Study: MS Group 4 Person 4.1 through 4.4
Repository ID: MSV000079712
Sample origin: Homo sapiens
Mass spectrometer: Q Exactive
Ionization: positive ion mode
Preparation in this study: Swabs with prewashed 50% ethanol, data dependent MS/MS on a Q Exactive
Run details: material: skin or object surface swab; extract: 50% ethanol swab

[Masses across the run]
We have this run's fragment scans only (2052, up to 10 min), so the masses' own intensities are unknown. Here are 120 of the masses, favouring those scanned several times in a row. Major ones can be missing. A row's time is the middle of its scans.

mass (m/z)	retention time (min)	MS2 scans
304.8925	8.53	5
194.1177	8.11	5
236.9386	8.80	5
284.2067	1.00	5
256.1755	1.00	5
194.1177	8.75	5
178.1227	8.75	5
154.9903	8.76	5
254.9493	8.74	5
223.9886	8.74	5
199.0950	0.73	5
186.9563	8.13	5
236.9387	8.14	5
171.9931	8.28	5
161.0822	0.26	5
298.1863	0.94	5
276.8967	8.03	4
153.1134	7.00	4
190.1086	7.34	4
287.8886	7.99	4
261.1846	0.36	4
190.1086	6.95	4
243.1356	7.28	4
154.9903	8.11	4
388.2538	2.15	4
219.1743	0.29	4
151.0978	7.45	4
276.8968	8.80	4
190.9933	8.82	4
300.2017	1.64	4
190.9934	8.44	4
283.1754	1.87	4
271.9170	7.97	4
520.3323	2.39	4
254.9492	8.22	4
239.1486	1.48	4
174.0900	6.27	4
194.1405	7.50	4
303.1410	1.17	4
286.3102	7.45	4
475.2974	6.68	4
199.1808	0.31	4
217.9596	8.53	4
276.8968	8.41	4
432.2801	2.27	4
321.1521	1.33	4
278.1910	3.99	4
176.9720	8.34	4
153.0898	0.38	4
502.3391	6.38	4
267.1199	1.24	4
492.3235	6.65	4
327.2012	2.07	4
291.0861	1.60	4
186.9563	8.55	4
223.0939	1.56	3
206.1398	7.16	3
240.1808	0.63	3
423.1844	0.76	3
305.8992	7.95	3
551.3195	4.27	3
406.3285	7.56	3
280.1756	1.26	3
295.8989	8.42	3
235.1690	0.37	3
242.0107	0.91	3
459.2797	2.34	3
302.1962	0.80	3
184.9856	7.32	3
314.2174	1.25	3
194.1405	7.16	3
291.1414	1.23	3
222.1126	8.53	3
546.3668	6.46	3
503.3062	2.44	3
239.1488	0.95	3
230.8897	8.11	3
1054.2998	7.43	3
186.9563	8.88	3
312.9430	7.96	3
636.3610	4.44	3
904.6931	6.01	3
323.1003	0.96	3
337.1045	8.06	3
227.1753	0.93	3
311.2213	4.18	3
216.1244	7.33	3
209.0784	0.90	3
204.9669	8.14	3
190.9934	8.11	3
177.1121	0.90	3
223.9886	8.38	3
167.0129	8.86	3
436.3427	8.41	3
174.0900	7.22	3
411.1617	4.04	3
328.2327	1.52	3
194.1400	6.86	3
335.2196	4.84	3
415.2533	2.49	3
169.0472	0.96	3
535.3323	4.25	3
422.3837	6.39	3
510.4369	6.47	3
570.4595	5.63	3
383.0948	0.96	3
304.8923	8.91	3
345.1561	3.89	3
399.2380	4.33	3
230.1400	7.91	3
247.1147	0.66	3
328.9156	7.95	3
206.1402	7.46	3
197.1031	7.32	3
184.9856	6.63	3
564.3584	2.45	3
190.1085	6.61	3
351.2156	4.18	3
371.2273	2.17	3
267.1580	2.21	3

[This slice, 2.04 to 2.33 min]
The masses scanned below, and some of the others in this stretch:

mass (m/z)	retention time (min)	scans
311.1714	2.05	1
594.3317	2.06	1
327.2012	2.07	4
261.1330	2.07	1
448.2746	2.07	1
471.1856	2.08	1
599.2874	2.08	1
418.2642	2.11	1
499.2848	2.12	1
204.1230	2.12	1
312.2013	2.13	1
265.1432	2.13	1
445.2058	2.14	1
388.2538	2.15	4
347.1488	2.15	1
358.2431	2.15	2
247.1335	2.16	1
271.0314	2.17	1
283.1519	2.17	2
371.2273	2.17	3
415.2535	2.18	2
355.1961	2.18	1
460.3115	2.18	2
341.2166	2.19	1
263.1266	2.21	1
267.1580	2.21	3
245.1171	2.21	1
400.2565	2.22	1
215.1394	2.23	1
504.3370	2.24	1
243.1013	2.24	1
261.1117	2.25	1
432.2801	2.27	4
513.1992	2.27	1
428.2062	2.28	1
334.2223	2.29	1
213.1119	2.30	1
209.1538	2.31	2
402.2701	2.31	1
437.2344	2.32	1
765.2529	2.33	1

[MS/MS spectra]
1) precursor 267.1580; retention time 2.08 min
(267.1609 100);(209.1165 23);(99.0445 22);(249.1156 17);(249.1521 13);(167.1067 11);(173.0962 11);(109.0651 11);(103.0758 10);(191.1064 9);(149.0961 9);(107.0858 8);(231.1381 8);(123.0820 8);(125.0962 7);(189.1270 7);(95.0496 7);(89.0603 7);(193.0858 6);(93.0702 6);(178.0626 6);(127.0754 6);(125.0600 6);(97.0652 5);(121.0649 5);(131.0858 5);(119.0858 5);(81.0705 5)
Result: Likely formula C15H22O4 ([M+H]+, ion C15H23O4+). A better scan would help confirm this.

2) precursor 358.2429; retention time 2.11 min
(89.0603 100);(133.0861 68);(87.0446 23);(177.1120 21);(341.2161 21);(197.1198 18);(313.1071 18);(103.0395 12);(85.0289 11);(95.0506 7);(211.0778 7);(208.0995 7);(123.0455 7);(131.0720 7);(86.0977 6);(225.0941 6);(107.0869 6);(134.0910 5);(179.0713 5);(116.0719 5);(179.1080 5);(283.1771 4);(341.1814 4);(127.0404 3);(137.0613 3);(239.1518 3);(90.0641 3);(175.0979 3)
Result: Likely formula C15H32O8 ([M+NH4]+, ion C15H36NO8+). Likely class: Organooxygen compounds.

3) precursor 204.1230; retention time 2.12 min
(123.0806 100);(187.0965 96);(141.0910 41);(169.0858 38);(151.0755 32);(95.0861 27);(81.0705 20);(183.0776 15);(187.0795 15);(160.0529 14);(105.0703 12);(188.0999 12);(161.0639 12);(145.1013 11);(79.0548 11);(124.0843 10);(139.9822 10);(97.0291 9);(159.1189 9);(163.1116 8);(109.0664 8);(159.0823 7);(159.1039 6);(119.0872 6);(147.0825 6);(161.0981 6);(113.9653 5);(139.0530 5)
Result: Composition C9H18NO4+; not identified further.

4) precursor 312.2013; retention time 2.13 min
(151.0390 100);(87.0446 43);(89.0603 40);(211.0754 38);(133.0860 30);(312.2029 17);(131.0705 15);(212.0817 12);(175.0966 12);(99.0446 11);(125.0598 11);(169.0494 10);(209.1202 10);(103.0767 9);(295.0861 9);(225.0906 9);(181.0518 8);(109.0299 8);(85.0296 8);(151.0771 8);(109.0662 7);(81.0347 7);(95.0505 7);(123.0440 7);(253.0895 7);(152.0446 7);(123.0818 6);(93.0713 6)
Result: Likely formula C13H26O7 ([M+NH4]+, ion C13H30NO7+).
Structure candidates for C13H26O7 [M+NH4]+, most likely first:
- 0.23 COCCOCCOCCOCCOCCC(=O)OC
- 0.04 OCCOCCOCCOCCOCCOCC1CO1
- 0.73 not listed

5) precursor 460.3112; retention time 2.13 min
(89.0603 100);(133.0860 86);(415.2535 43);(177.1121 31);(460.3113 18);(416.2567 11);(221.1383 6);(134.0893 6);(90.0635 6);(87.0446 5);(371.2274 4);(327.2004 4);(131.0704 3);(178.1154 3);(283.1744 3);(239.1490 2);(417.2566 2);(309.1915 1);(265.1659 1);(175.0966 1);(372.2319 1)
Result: [M+NH4]+ of C20H42O10; best candidate, uncertain: PEG-10EO, CCOCCOCCOCCOCCOCCOCCOCCOCCOCCO.
Structure candidates for C20H42O10 [M+NH4]+, most likely first:
- 0.55 PEG-10EO, CCOCCOCCOCCOCCOCCOCCOCCOCCOCCO
- 0.45 not listed

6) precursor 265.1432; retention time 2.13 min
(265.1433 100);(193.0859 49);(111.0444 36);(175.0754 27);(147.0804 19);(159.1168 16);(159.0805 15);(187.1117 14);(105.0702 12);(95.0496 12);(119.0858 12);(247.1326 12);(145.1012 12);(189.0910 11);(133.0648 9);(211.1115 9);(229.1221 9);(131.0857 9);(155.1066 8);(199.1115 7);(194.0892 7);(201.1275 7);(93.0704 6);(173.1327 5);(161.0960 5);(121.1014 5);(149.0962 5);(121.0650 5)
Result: Composition C15H21O4+; not identified further.

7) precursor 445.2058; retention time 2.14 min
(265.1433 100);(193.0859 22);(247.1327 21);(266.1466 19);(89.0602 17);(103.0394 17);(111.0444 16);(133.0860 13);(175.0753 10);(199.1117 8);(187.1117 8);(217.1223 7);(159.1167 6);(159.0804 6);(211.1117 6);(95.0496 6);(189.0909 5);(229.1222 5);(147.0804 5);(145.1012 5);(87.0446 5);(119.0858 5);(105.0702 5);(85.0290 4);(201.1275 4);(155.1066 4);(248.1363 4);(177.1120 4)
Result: C21H32O10, [M+H]+: CC(C=CC1(O)C2(C)COC1(C)CC(OC1OC(CO)C(O)C(O)C1O)C2)=CC(=O)O or an isomer (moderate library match).

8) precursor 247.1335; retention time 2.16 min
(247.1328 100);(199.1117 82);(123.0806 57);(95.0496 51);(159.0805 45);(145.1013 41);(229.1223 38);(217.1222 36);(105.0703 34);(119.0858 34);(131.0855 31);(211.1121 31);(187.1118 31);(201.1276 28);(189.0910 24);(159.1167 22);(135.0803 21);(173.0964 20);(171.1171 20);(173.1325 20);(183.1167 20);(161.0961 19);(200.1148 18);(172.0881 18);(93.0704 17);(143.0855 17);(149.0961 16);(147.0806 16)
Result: Composition C15H19O3+; not identified further.

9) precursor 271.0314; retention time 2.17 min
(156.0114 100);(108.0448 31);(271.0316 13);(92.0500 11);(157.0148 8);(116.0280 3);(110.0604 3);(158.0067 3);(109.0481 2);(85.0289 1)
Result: [M+H]+, C9H10N4O2S2, Cc1nnc(NS(=O)(=O)c2ccc(N)cc2)s1, sulfamethizole [level 2]

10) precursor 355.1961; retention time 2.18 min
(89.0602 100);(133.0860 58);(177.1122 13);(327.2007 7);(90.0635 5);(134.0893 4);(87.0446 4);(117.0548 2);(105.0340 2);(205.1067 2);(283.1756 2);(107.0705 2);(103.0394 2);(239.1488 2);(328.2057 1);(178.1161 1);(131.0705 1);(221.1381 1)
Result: Composition C15H31O9+; not identified further. Another ion of the same compound would help confirm this.

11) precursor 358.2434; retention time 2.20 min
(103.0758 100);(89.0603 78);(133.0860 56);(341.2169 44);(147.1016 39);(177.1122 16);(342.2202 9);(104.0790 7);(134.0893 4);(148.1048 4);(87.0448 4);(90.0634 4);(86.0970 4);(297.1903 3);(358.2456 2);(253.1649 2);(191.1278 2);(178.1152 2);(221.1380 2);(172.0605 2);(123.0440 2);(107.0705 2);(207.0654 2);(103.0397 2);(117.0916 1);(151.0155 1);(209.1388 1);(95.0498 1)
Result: [M+NH4]+ of C15H32O8, probably COCCOCCOCCOCCOCCOCCOCCO.
Structure candidates for C15H32O8 [M+NH4]+, most likely first:
- 0.76 COCCOCCOCCOCCOCCOCCOCCO
- 0.24 not listed

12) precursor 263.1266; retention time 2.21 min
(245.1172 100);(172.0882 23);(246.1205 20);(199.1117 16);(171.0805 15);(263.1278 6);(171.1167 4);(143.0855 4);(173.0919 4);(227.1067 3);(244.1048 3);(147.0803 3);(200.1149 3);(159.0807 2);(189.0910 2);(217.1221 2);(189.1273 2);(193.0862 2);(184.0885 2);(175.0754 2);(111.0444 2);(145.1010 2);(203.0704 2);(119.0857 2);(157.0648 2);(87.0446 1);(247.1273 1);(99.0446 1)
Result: Likely formula C15H18O4 ([M+H]+, ion C15H19O4+).
Structure candidates for C15H18O4 [M+H]+, most likely first:
- 0.29 Austricine, CC1=CC(=O)C2=C(C)CC(O)C3C(C)C(=O)OC3C12
- 0.06 CC1C(=O)OC2C3=C(CO)C(=O)C=CC3(C)CCC12
- 0.05 CC1=C2C(=O)C=C(CO)C2C2OC(=O)C(C)C2CC1
- 0.03 Artemisin, CC1=C2C3OC(=O)C(C)C3C(O)CC2(C)C=CC1=O
- 0.57 not listed

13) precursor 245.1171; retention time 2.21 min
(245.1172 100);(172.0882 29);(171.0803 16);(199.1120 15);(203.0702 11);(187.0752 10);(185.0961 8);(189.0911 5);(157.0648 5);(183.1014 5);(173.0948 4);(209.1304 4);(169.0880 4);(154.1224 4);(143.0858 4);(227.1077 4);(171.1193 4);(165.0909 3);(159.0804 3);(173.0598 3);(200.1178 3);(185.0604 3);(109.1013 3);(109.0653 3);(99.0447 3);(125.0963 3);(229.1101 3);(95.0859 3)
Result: Appears at about the same time as scan 12, and together they fit one molecule, C15H18O4, as [M+H]+ there and [M+H-H2O]+ here. The ion is then C15H17O3+.

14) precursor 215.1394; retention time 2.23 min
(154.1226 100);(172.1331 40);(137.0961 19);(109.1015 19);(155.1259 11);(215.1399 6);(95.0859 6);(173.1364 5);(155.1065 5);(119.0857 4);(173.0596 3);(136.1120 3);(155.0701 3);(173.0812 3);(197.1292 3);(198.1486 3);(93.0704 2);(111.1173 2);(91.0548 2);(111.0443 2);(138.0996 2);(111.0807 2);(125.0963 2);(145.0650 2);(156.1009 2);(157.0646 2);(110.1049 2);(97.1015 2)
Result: Likely formula C10H18N2O3 ([M+H]+, ion C10H19N2O3+).
Structure candidates for C10H18N2O3 [M+H]+, most likely first:
- 0.39 Dethiobiotin, CC1NC(=O)NC1CCCCCC(=O)O
- 0.04 2-[1-[(carbamoylamino)methyl]cyclohexyl]acetic acid, NC(=O)NCC1(CC(=O)O)CCCCC1
- 0.57 not listed

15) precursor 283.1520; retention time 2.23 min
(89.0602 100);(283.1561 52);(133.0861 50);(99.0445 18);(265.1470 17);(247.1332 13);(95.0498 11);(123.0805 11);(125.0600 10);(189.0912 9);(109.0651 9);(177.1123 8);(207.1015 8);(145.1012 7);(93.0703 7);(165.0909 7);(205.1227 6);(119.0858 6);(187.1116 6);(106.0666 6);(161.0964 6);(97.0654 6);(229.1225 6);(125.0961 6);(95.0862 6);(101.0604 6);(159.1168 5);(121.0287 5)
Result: Ion formula probably C15H23O5+. A better scan would help confirm this.
Structure candidates for C15H22O5 [M+H]+, most likely first:
- 0.16 artemisinin, CC1CCC2C(C)C(=O)OC3OC4(C)CCC1C32OO4
- 0.04 CCC1C(=O)OC2OC3(C)CCC4CCCC1C42OO3
- 0.03 CC1COC2OC3(C)CCC4C(C)C(=O)CC1C24OO3
- 0.03 CC1CCC2CC(=O)OC3(C)OC4(C)CCC1C23OO4
- 0.03 CC12CC3OC4CCC(=O)OC4CC3OC1CCCO2
- 0.71 not listed

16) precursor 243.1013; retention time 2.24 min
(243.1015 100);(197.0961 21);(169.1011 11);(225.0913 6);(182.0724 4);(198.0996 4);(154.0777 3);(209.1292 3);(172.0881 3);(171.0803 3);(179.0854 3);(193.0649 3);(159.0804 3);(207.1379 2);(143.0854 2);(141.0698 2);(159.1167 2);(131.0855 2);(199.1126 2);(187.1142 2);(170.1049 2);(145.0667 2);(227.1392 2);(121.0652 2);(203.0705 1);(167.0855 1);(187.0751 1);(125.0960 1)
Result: Composition C15H15O3+; not identified further.

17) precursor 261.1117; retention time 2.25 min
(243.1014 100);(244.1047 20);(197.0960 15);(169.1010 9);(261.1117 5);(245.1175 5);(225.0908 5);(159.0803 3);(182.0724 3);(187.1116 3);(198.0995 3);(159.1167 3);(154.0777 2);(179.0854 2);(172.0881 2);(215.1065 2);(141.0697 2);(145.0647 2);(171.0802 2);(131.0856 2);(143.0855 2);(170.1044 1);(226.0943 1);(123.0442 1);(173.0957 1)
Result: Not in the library, but it fragments like Hydrangenol (O=C1OC(c2ccc(O)cc2)Cc2cccc(O)c21) offset by +4.0313 = +H4. So [M+H]+ of C15H16O4. Probably four more hydrogens; the site is not known. The formula is firmer than the structure.

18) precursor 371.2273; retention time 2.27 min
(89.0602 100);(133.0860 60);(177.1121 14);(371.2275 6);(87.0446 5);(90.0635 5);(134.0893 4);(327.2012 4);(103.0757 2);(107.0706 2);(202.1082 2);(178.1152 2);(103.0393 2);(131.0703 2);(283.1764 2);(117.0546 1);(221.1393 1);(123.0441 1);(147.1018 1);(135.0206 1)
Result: Octaethylene glycol, OCCOCCOCCOCCOCCOCCOCCOCCO; C16H34O9, [M+H]+. No standard was run.
Structure candidates for C16H34O9 [M+H]+, most likely first:
- 0.92 Octaethylene glycol, OCCOCCOCCOCCOCCOCCOCCOCCO
- 0.08 not listed

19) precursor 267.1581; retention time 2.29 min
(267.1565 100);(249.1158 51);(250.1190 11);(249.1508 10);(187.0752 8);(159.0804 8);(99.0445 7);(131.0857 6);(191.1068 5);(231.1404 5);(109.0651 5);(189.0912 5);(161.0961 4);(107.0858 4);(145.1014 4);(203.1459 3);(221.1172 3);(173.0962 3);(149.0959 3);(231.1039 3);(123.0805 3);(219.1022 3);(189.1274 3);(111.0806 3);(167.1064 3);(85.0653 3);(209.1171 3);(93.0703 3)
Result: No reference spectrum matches. Formula: undetermined. Fragments with one fitting formula: 145.1014 C11H13+, 131.0857 C10H11+, 107.0858 C8H11+, 93.0703 C7H9+, 85.0653 C5H9O+.

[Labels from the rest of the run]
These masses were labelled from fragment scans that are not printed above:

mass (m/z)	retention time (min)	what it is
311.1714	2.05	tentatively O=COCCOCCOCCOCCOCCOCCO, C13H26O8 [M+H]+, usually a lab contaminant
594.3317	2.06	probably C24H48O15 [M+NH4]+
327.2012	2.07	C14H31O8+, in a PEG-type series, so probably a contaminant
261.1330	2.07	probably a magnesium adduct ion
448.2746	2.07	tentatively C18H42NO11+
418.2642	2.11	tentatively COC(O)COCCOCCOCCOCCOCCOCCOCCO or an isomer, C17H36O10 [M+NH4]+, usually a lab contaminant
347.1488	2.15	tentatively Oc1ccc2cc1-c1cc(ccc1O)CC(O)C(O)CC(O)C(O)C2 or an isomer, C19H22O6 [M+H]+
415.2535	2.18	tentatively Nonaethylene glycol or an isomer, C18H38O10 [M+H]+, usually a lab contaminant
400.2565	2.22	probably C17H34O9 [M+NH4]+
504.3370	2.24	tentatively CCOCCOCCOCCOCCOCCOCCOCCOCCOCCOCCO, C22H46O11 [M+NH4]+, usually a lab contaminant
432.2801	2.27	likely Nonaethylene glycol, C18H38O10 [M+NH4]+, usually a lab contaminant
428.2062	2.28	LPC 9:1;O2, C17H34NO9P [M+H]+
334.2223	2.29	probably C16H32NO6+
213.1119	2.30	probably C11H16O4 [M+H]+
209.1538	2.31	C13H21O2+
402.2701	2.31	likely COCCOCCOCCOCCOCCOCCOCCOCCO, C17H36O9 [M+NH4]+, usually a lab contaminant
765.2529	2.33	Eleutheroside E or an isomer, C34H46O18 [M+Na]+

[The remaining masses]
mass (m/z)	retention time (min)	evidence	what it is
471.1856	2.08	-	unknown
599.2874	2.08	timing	probably [M+Na]+ of the molecule that gives 594.3317 (C24H48O15)
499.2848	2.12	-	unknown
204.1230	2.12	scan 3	C9H18NO4+
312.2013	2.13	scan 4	probably C13H26O7 [M+NH4]+
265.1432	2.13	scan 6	C15H21O4+
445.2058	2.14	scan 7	tentatively CC(C=CC1(O)C2(C)COC1(C)CC(OC1OC(CO)C(O)C(O)C1O)C2)=CC(=O)O or an isomer, C21H32O10 [M+H]+
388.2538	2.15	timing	probably [M+NH4]+ of the molecule that gives 371.2273 (Octaethylene glycol), usually a lab contaminant
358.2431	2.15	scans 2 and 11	likely COCCOCCOCCOCCOCCOCCOCCO, C15H32O8 [M+NH4]+, usually a lab contaminant
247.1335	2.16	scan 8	C15H19O3+
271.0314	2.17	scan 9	putatively sulfamethizole, C9H10N4O2S2 [M+H]+, often an added standard
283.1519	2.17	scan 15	tentatively C15H23O5+
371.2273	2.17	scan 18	Octaethylene glycol, C16H34O9 [M+H]+, usually a lab contaminant
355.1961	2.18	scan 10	probably C15H31O9+, in a PEG-type series, so probably a contaminant
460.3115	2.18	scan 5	tentatively PEG-10EO, C20H42O10 [M+NH4]+, usually a lab contaminant
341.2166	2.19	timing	probably [M+H]+ of the molecule that gives 358.2431 (likely COCCOCCOCCOCCOCCOCCOCCO), usually a lab contaminant
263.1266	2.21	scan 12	probably C15H18O4 [M+H]+
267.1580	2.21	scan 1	probably C15H22O4 [M+H]+
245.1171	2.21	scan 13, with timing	probably [M+H-H2O]+ of the molecule that gives 263.1266 (C15H18O4)
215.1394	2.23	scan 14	probably C10H18N2O3 [M+H]+
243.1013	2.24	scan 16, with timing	probably [M+H-H2O]+ of the molecule that gives 261.1117 (C15H16O4)
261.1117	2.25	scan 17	probably C15H16O4 [M+H]+
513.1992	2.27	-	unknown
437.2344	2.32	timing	probably [M+Na]+ of the molecule that gives 432.2801 (likely Nonaethylene glycol), usually a lab contaminant

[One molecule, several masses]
- At 2.06 min, 2 masses probably come from one molecule, C24H48O15: 594.3317 [M+NH4]+ and 599.2874 [M+Na]+.
- At 2.15 min, 2 masses probably come from one molecule, likely COCCOCCOCCOCCOCCOCCOCCO (C15H32O8), usually a lab contaminant: 358.2431 [M+NH4]+ and 341.2166 [M+H]+.
- At 2.17 min, 2 masses probably come from one molecule, Octaethylene glycol (C16H34O9), usually a lab contaminant: 371.2273 [M+H]+ and 388.2538 [M+NH4]+.
- At 2.21 min, 2 masses probably come from one molecule, C15H18O4: 263.1266 [M+H]+ and 245.1171 [M+H-H2O]+.
- At 2.25 min, 2 masses probably come from one molecule, C15H16O4: 261.1117 [M+H]+ and 243.1013 [M+H-H2O]+.
- At 2.27 min, 2 masses probably come from one molecule, likely Nonaethylene glycol (C18H38O10), usually a lab contaminant: 432.2801 [M+NH4]+ and 437.2344 [M+Na]+.